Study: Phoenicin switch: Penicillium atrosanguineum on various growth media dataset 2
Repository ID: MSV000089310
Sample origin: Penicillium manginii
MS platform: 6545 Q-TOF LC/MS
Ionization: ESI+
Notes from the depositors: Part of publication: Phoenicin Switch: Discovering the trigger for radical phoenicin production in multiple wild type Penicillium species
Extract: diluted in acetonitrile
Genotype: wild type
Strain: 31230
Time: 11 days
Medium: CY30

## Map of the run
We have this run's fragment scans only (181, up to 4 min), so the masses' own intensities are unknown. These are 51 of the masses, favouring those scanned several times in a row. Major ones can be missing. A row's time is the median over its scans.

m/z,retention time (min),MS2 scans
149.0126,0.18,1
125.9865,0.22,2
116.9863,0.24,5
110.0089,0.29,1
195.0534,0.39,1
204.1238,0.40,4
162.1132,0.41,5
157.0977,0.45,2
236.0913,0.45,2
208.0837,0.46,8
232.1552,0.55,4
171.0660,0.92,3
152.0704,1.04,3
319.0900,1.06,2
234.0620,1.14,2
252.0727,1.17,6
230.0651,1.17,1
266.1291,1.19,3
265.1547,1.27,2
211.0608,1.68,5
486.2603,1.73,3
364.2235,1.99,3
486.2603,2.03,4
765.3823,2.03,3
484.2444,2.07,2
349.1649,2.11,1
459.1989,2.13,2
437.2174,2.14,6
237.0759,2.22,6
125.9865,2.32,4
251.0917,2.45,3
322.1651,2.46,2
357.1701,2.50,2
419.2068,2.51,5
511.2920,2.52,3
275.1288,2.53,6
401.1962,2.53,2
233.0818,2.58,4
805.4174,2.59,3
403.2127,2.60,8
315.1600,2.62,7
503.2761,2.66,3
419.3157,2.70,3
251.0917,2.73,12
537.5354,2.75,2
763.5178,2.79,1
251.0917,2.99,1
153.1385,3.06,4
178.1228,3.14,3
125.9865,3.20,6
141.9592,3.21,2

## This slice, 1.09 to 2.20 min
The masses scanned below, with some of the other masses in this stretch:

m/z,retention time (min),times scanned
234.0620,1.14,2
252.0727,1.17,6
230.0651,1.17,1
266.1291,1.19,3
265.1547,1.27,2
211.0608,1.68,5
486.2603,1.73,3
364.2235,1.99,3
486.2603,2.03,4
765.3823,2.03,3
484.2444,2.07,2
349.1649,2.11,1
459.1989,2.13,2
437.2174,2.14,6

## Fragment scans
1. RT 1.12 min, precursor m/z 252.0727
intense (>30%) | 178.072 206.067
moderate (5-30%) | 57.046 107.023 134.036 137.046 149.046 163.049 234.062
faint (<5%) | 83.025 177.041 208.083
Ion C9H10N5O4+, likely [M+H]+ of C9H9N5O4; structure open. (p = 0.99).
Assigned peaks: 57.046 C2H5N2+ | 107.023 C5H3N2O+ | 137.046 C5H5N4O+ | 149.046 C6H5N4O+ | 163.049 C8H7N2O2+ | 178.072 C7H8N5O+ | 206.067 C8H8N5O2+ | 234.062 C9H8N5O3+
Structure candidates for C9H9N5O4 [M+H]+, most likely first: 2-amino-4-methoxy-8-methyl-7-oxopteridine-6-carboxylic acid, COc1nc(N)nc2c1nc(C(=O)O)c(=O)n2C: 0.09 | 2-amino-3,8-dimethyl-4,7-dioxopteridine-6-carboxylic acid, Cn1c(N)nc2c(nc(C(=O)O)c(=O)n2C)c1=O: 0.08 | Cn1c(=O)c(CC(=O)O)nc2c(O)nc(=N)[nH]c21 (in silico): 0.05 | none of these: 0.78

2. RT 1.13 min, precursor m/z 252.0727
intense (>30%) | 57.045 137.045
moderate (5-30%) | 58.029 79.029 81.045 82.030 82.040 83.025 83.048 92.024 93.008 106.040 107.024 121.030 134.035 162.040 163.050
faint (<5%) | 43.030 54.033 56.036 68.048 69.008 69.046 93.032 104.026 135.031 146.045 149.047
Ion C9H10N5O4+, likely [M+H]+ of C9H9N5O4; structure open. (p = 0.94).
Assigned peaks: 57.045 C2H5N2+ | 58.029 C2H4NO+ | 68.048 C4H6N+ | 69.008 C2HN2O+ | 79.029 C4H3N2+ | 81.045 C4H5N2+ | 82.030 C4H4NO+ | 82.040 C3H4N3+ | 83.025 C3H3N2O+ | 83.048 C5H7O+ | 92.024 C4H2N3+ | 93.008 C4HN2O+ | 106.040 C5H4N3+ | 107.024 C5H3N2O+ | 134.035 C6H4N3O+ | 137.045 C5H5N4O+ | 162.040 C6H4N5O+ | 163.050 C8H7N2O2+

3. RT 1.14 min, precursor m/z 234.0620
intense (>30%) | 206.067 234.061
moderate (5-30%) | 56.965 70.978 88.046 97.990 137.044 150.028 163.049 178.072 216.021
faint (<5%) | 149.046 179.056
Elutes with scan 1, and together they fit one molecule, C9H9N5O4, as [M+H]+ there and [M+H-H2O]+ here. The ion is then C9H8N5O3+.
Assigned peaks: 137.044 C5H5N4O+ | 150.028 C6H4N3O2+ | 163.049 C8H7N2O2+ | 178.072 C7H8N5O+ | 179.056 C7H7N4O2+ | 206.067 C8H8N5O2+ | 234.061 precursor

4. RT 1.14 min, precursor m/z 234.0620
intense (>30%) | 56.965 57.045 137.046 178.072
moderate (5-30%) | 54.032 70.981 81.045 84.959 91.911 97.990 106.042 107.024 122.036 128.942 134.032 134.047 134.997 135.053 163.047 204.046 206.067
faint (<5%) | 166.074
Elutes with scan 1, and the two masses fit one molecule, C9H9N5O4, as [M+H]+ there and [M+H-H2O]+ here. The ion is then C9H8N5O3+.
Assigned peaks: 54.032 C3H4N+ | 81.045 C4H5N2+ | 107.024 C5H3N2O+ | 122.036 C5H4N3O+ | 134.047 C5H4N5+ | 137.046 C5H5N4O+ | 178.072 C7H8N5O+ | 206.067 C8H8N5O2+

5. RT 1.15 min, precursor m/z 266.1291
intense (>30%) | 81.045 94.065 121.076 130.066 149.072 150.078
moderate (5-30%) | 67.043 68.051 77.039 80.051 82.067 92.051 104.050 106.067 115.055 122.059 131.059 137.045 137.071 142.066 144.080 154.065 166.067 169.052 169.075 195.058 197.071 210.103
Ion C16H16N3O+, likely [M+H]+ of C16H15N3O; structure open. (p = 0.94).
Assigned peaks: 68.051 C4H6N+ | 77.039 C6H5+ | 80.051 C5H6N+ | 81.045 C4H5N2+ | 92.051 C6H6N+ | 94.065 C6H8N+ | 104.050 C7H6N+ | 106.067 C7H8N+ | 115.055 C9H7+ | 121.076 C7H9N2+ | 122.059 C7H8NO+ | 130.066 C9H8N+ | 131.059 C8H7N2+ | 137.071 C7H9N2O+ | 142.066 C10H8N+ | 144.080 C10H10N+ | 149.072 C8H9N2O+ | 154.065 C11H8N+ | 169.075 C11H9N2+ | 197.071 C12H9N2O+

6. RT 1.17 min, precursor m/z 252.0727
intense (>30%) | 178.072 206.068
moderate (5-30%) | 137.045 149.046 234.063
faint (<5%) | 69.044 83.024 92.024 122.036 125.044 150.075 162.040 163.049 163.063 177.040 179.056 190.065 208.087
Ion C9H10N5O4+, likely [M+H]+ of C9H9N5O4; structure open. (p = 0.98).
Assigned peaks: 137.045 C5H5N4O+ | 149.046 C6H5N4O+ | 162.040 C6H4N5O+ | 163.049 C8H7N2O2+ | 177.040 C7H5N4O2+ | 178.072 C7H8N5O+ | 206.068 C8H8N5O2+ | 234.063 C9H8N5O3+
Structure candidates for C9H9N5O4 [M+H]+, most likely first: 2-amino-4-methoxy-8-methyl-7-oxopteridine-6-carboxylic acid, COc1nc(N)nc2c1nc(C(=O)O)c(=O)n2C: 0.09 | 2-amino-3,8-dimethyl-4,7-dioxopteridine-6-carboxylic acid, Cn1c(N)nc2c(nc(C(=O)O)c(=O)n2C)c1=O: 0.08 | Cn1c(=O)c(CC(=O)O)nc2c(O)nc(=N)[nH]c21 (in silico): 0.05 | none of these: 0.78

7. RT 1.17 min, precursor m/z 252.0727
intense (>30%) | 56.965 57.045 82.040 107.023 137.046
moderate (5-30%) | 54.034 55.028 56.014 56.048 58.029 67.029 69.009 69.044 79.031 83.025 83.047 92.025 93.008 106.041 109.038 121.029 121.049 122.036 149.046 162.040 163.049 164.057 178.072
Ion C9H10N5O4+, likely [M+H]+ of C9H9N5O4; structure open. (p = 0.93).
Assigned peaks: 54.034 C3H4N+ | 55.028 C2H3N2+ | 56.014 C2H2NO+ | 56.048 C3H6N+ | 57.045 C2H5N2+ | 58.029 C2H4NO+ | 67.029 C3H3N2+ | 69.009 C2HN2O+ | 69.044 C3H5N2+ | 79.031 C4H3N2+ | 82.040 C3H4N3+ | 83.025 C3H3N2O+ | 92.025 C4H2N3+ | 93.008 C4HN2O+ | 107.023 C5H3N2O+ | 122.036 C5H4N3O+ | 137.046 C5H5N4O+ | 149.046 C6H5N4O+ | 162.040 C6H4N5O+ | 163.049 C8H7N2O2+ | 164.057 C6H6N5O+ | 178.072 C7H8N5O+

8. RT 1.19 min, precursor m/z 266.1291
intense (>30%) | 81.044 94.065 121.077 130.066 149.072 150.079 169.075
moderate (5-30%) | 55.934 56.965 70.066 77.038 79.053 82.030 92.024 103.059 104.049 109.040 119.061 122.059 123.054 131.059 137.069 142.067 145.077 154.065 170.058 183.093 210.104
Ion C16H16N3O+, likely [M+H]+ of C16H15N3O; structure open. (p = 0.93).
Assigned peaks: 70.066 C4H8N+ | 77.038 C6H5+ | 79.053 C6H7+ | 81.044 C4H5N2+ | 82.030 C4H4NO+ | 92.024 C4H2N3+ | 94.065 C6H8N+ | 104.049 C7H6N+ | 109.040 C5H5N2O+ | 119.061 C7H7N2+ | 121.077 C7H9N2+ | 122.059 C7H8NO+ | 123.054 C6H7N2O+ | 130.066 C9H8N+ | 131.059 C8H7N2+ | 137.069 C7H9N2O+ | 145.077 C9H9N2+ | 149.072 C8H9N2O+ | 154.065 C11H8N+ | 169.075 C11H9N2+ | 170.058 C11H8NO+ | 183.093 C12H11N2+

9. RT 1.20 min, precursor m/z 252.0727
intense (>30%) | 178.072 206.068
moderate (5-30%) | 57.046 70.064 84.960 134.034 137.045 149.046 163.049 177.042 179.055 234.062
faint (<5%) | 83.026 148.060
Ion C9H10N5O4+, likely [M+H]+ of C9H9N5O4; structure open. (p = 0.99).
Assigned peaks: 57.046 C2H5N2+ | 134.034 C6H4N3O+ | 137.045 C5H5N4O+ | 149.046 C6H5N4O+ | 163.049 C8H7N2O2+ | 178.072 C7H8N5O+ | 179.055 C7H7N4O2+ | 206.068 C8H8N5O2+ | 234.062 C9H8N5O3+
Structure candidates for C9H9N5O4 [M+H]+, most likely first: 2-amino-4-methoxy-8-methyl-7-oxopteridine-6-carboxylic acid, COc1nc(N)nc2c1nc(C(=O)O)c(=O)n2C: 0.09 | 2-amino-3,8-dimethyl-4,7-dioxopteridine-6-carboxylic acid, Cn1c(N)nc2c(nc(C(=O)O)c(=O)n2C)c1=O: 0.08 | Cn1c(=O)c(CC(=O)O)nc2c(O)nc(=N)[nH]c21 (in silico): 0.05 | none of these: 0.78

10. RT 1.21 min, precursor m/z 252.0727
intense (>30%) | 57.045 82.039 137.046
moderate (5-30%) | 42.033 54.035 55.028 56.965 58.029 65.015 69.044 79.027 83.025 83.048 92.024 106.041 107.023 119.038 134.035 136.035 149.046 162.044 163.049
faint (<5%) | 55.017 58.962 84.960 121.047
Ion C9H10N5O4+, likely [M+H]+ of C9H9N5O4; structure open. (p = 0.93).
Assigned peaks: 42.033 C2H4N+ | 54.035 C3H4N+ | 55.017 C3H3O+ | 55.028 C2H3N2+ | 57.045 C2H5N2+ | 58.029 C2H4NO+ | 65.015 C3HN2+ | 69.044 C3H5N2+ | 79.027 C4H3N2+ | 82.039 C3H4N3+ | 83.025 C3H3N2O+ | 83.048 C5H7O+ | 92.024 C4H2N3+ | 107.023 C5H3N2O+ | 134.035 C6H4N3O+ | 137.046 C5H5N4O+ | 149.046 C6H5N4O+ | 163.049 C8H7N2O2+

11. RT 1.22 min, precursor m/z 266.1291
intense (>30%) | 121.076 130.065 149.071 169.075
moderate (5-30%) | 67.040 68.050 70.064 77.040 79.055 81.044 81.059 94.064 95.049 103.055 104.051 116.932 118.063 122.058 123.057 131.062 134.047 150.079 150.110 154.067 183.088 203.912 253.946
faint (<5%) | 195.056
Ion C16H16N3O+, likely [M+H]+ of C16H15N3O; structure open. (p = 0.93).
Assigned peaks: 68.050 C4H6N+ | 70.064 C4H8N+ | 77.040 C6H5+ | 79.055 C6H7+ | 81.044 C4H5N2+ | 94.064 C6H8N+ | 95.049 C6H7O+ | 103.055 C8H7+ | 104.051 C7H6N+ | 118.063 C8H8N+ | 121.076 C7H9N2+ | 122.058 C7H8NO+ | 130.065 C9H8N+ | 149.071 C8H9N2O+ | 169.075 C11H9N2+ | 195.056 C12H7N2O+

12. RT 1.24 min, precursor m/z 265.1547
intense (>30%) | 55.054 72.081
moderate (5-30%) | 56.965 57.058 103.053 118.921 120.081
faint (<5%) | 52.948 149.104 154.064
Likely Phenylalanylvaline, CC(C)C(NC(=O)C(N)Cc1ccccc1)C(=O)O or a close isomer (C14H20N2O3, [M+H]+). This scan alone may not settle the call. (p = 0.74).
Assigned peaks: 55.054 C4H7+ | 72.081 C4H10N+ | 103.053 C8H7+ | 120.081 C8H10N+

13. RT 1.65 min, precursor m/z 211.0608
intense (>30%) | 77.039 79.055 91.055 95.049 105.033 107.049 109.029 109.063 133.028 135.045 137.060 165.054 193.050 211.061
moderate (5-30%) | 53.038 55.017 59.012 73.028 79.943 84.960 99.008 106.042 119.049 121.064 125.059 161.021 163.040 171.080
Ion formula probably C10H11O5+. (p = 0.69).
Assigned peaks: 53.038 C4H5+ | 55.017 C3H3O+ | 59.012 C2H3O2+ | 73.028 C3H5O2+ | 77.039 C6H5+ | 79.055 C6H7+ | 91.055 C7H7+ | 95.049 C6H7O+ | 99.008 C4H3O3+ | 105.033 C7H5O+ | 107.049 C7H7O+ | 109.029 C6H5O2+ | 109.063 C7H9O+ | 119.049 C8H7O+ | 121.064 C8H9O+ | 125.059 C7H9O2+ | 133.028 C8H5O2+ | 135.045 C8H7O2+ | 137.060 C8H9O2+ | 163.040 C9H7O3+ | 165.054 C9H9O3+ | 193.050 C10H9O4+ | 211.061 precursor

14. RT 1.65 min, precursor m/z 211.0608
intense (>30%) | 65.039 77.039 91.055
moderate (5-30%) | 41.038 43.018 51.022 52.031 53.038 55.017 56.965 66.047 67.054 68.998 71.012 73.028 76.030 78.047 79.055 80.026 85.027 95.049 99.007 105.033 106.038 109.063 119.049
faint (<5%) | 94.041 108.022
Ion C10H11O5+, likely [M+H]+ of C10H10O5; structure open. (p = 0.93).
Assigned peaks: 41.038 C3H5+ | 43.018 C2H3O+ | 51.022 C4H3+ | 53.038 C4H5+ | 55.017 C3H3O+ | 65.039 C5H5+ | 67.054 C5H7+ | 68.998 C3HO2+ | 71.012 C3H3O2+ | 73.028 C3H5O2+ | 77.039 C6H5+ | 79.055 C6H7+ | 85.027 C4H5O2+ | 91.055 C7H7+ | 95.049 C6H7O+ | 99.007 C4H3O3+ | 105.033 C7H5O+ | 109.063 C7H9O+ | 119.049 C8H7O+

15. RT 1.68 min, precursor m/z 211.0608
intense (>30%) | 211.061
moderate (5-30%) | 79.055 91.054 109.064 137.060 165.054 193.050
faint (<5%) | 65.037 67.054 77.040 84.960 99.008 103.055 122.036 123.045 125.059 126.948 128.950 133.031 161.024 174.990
Ion C10H11O5+, likely [M+H]+ of C10H10O5; structure open. (p = 0.88).
Assigned peaks: 65.037 C5H5+ | 67.054 C5H7+ | 77.040 C6H5+ | 79.055 C6H7+ | 91.054 C7H7+ | 99.008 C4H3O3+ | 103.055 C8H7+ | 109.064 C7H9O+ | 123.045 C7H7O2+ | 125.059 C7H9O2+ | 137.060 C8H9O2+ | 161.024 C9H5O3+ | 165.054 C9H9O3+ | 193.050 C10H9O4+ | 211.061 precursor

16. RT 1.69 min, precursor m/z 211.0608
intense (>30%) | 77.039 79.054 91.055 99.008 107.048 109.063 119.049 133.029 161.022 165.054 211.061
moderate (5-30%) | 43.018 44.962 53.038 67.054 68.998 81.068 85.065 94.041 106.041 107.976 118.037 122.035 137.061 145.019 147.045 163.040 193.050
Ion formula probably C10H11O5+. (p = 0.69).
Assigned peaks: 43.018 C2H3O+ | 53.038 C4H5+ | 67.054 C5H7+ | 68.998 C3HO2+ | 77.039 C6H5+ | 79.054 C6H7+ | 81.068 C6H9+ | 91.055 C7H7+ | 99.008 C4H3O3+ | 107.048 C7H7O+ | 109.063 C7H9O+ | 119.049 C8H7O+ | 133.029 C8H5O2+ | 137.061 C8H9O2+ | 147.045 C9H7O2+ | 161.022 C9H5O3+ | 163.040 C9H7O3+ | 165.054 C9H9O3+ | 193.050 C10H9O4+ | 211.061 precursor

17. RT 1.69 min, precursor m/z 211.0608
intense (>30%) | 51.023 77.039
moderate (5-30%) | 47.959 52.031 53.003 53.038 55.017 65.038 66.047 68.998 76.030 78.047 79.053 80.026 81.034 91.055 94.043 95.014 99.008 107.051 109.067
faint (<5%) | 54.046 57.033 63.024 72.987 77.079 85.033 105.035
Ion C10H11O5+, likely [M+H]+ of C10H10O5; structure open. (p = 0.94).
Assigned peaks: 51.023 C4H3+ | 53.003 C3HO+ | 53.038 C4H5+ | 55.017 C3H3O+ | 65.038 C5H5+ | 68.998 C3HO2+ | 77.039 C6H5+ | 79.053 C6H7+ | 81.034 C5H5O+ | 91.055 C7H7+ | 95.014 C5H3O2+ | 99.008 C4H3O3+

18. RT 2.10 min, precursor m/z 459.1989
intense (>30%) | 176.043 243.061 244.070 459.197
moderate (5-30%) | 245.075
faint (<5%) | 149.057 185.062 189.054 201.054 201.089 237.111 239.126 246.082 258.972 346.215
Ion C23H32NaO8+, likely [M+Na]+ of C23H32O8; structure open. (p = 0.96).
Assigned peaks: 149.057 C7H10NaO2+ | 243.061 C12H12NaO4+ | 459.197 precursor
Structure candidates for C23H32O8 [M+Na]+, most likely first: 10,11-dihydroxy-citreoviridin, COc1cc(=O)oc(C=CC=CC(O)C(O)C(C)=CC2(C)OC(C)C(C)(O)C2O)c1C: 0.48 | CCC1OC2(C)C(O)C(CC(O)C=CC=Cc3oc(=O)cc(OC)c3C)OC1(C)C2O: 0.10 | none of these: 0.42

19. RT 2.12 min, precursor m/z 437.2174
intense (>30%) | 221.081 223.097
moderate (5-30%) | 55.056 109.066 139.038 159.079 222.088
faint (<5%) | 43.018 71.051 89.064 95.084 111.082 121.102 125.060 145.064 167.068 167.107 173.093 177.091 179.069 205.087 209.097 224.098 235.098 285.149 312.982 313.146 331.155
Appears at about the same time as scan 18, and together they fit one molecule, C23H32O8, as [M+Na]+ there and [M+H]+ here. The ion is then C23H33O8+.
Assigned peaks: 43.018 C2H3O+ | 55.056 C4H7+ | 109.066 C7H9O+ | 125.060 C7H9O2+ | 139.038 C7H7O3+ | 159.079 C11H11O+ | 179.069 C10H11O3+ | 205.087 C12H13O3+ | 221.081 C12H13O4+ | 223.097 C12H15O4+ | 285.149 C18H21O3+
Structure candidates for C23H32O8 [M+H]+, most likely first: 10,11-dihydroxy-citreoviridin, COc1cc(=O)oc(C=CC=CC(O)C(O)C(C)=CC2(C)OC(C)C(C)(O)C2O)c1C: 0.38 | CCC1OC2(C)C(O)C(CC(O)C=CC=Cc3oc(=O)cc(OC)c3C)OC1(C)C2O: 0.08 | none of these: 0.54

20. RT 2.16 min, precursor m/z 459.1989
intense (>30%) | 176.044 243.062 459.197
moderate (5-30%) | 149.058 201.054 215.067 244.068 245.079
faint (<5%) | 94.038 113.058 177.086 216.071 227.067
Ion C23H32NaO8+, likely [M+Na]+ of C23H32O8; structure open. (p = 0.97).
Assigned peaks: 201.054 C12H9O3+ | 215.067 C11H12NaO3+ | 459.197 precursor
Structure candidates for C23H32O8 [M+Na]+, most likely first: 10,11-dihydroxy-citreoviridin, COc1cc(=O)oc(C=CC=CC(O)C(O)C(C)=CC2(C)OC(C)C(C)(O)C2O)c1C: 0.48 | CCC1OC2(C)C(O)C(CC(O)C=CC=Cc3oc(=O)cc(OC)c3C)OC1(C)C2O: 0.10 | none of these: 0.42

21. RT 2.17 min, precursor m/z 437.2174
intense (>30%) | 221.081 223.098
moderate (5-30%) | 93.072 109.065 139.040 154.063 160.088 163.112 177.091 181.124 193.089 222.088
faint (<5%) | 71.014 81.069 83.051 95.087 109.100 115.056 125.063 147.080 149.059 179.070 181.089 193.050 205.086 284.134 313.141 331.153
Elutes with scan 18, and together they fit one molecule, C23H32O8, as [M+Na]+ there and [M+H]+ here. That would make the ion C23H33O8+.
Assigned peaks: 83.051 C5H7O+ | 95.087 C7H11+ | 109.065 C7H9O+ | 139.040 C7H7O3+ | 149.059 C9H9O2+ | 163.112 C11H15O+ | 177.091 C11H13O2+ | 179.070 C10H11O3+ | 205.086 C12H13O3+ | 221.081 C12H13O4+ | 223.098 C12H15O4+ | 331.153 C19H23O5+
Structure candidates for C23H32O8 [M+H]+, most likely first: 10,11-dihydroxy-citreoviridin, COc1cc(=O)oc(C=CC=CC(O)C(O)C(C)=CC2(C)OC(C)C(C)(O)C2O)c1C: 0.38 | CCC1OC2(C)C(O)C(CC(O)C=CC=Cc3oc(=O)cc(OC)c3C)OC1(C)C2O: 0.08 | none of these: 0.54

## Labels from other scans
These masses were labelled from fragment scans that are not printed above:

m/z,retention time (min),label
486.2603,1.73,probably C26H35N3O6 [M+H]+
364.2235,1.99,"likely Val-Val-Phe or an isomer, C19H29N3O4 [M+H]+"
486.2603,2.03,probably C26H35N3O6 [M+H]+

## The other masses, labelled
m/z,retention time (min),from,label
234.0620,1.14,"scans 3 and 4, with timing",probably [M+H-H2O]+ of the molecule that gives 252.0727 (C9H9N5O4)
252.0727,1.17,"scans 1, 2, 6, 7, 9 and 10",probably C9H9N5O4 [M+H]+
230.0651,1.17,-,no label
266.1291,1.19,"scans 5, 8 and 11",probably C16H15N3O [M+H]+
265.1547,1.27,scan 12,"likely Phenylalanylvaline or an isomer, C14H20N2O3 [M+H]+"
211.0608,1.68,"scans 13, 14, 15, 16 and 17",probably C10H10O5 [M+H]+
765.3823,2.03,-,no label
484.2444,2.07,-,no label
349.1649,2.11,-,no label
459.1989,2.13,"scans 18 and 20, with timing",probably [M+Na]+ of the molecule that gives 437.2174 (C23H32O8)
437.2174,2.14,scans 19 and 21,probably C23H32O8 [M+H]+

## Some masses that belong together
- At 1.17 min, 2 masses probably come from one molecule, C9H9N5O4: 252.0727 [M+H]+ and 234.0620 [M+H-H2O]+.
- At 2.14 min, 2 masses probably come from one molecule, C23H32O8: 437.2174 [M+H]+ and 459.1989 [M+Na]+.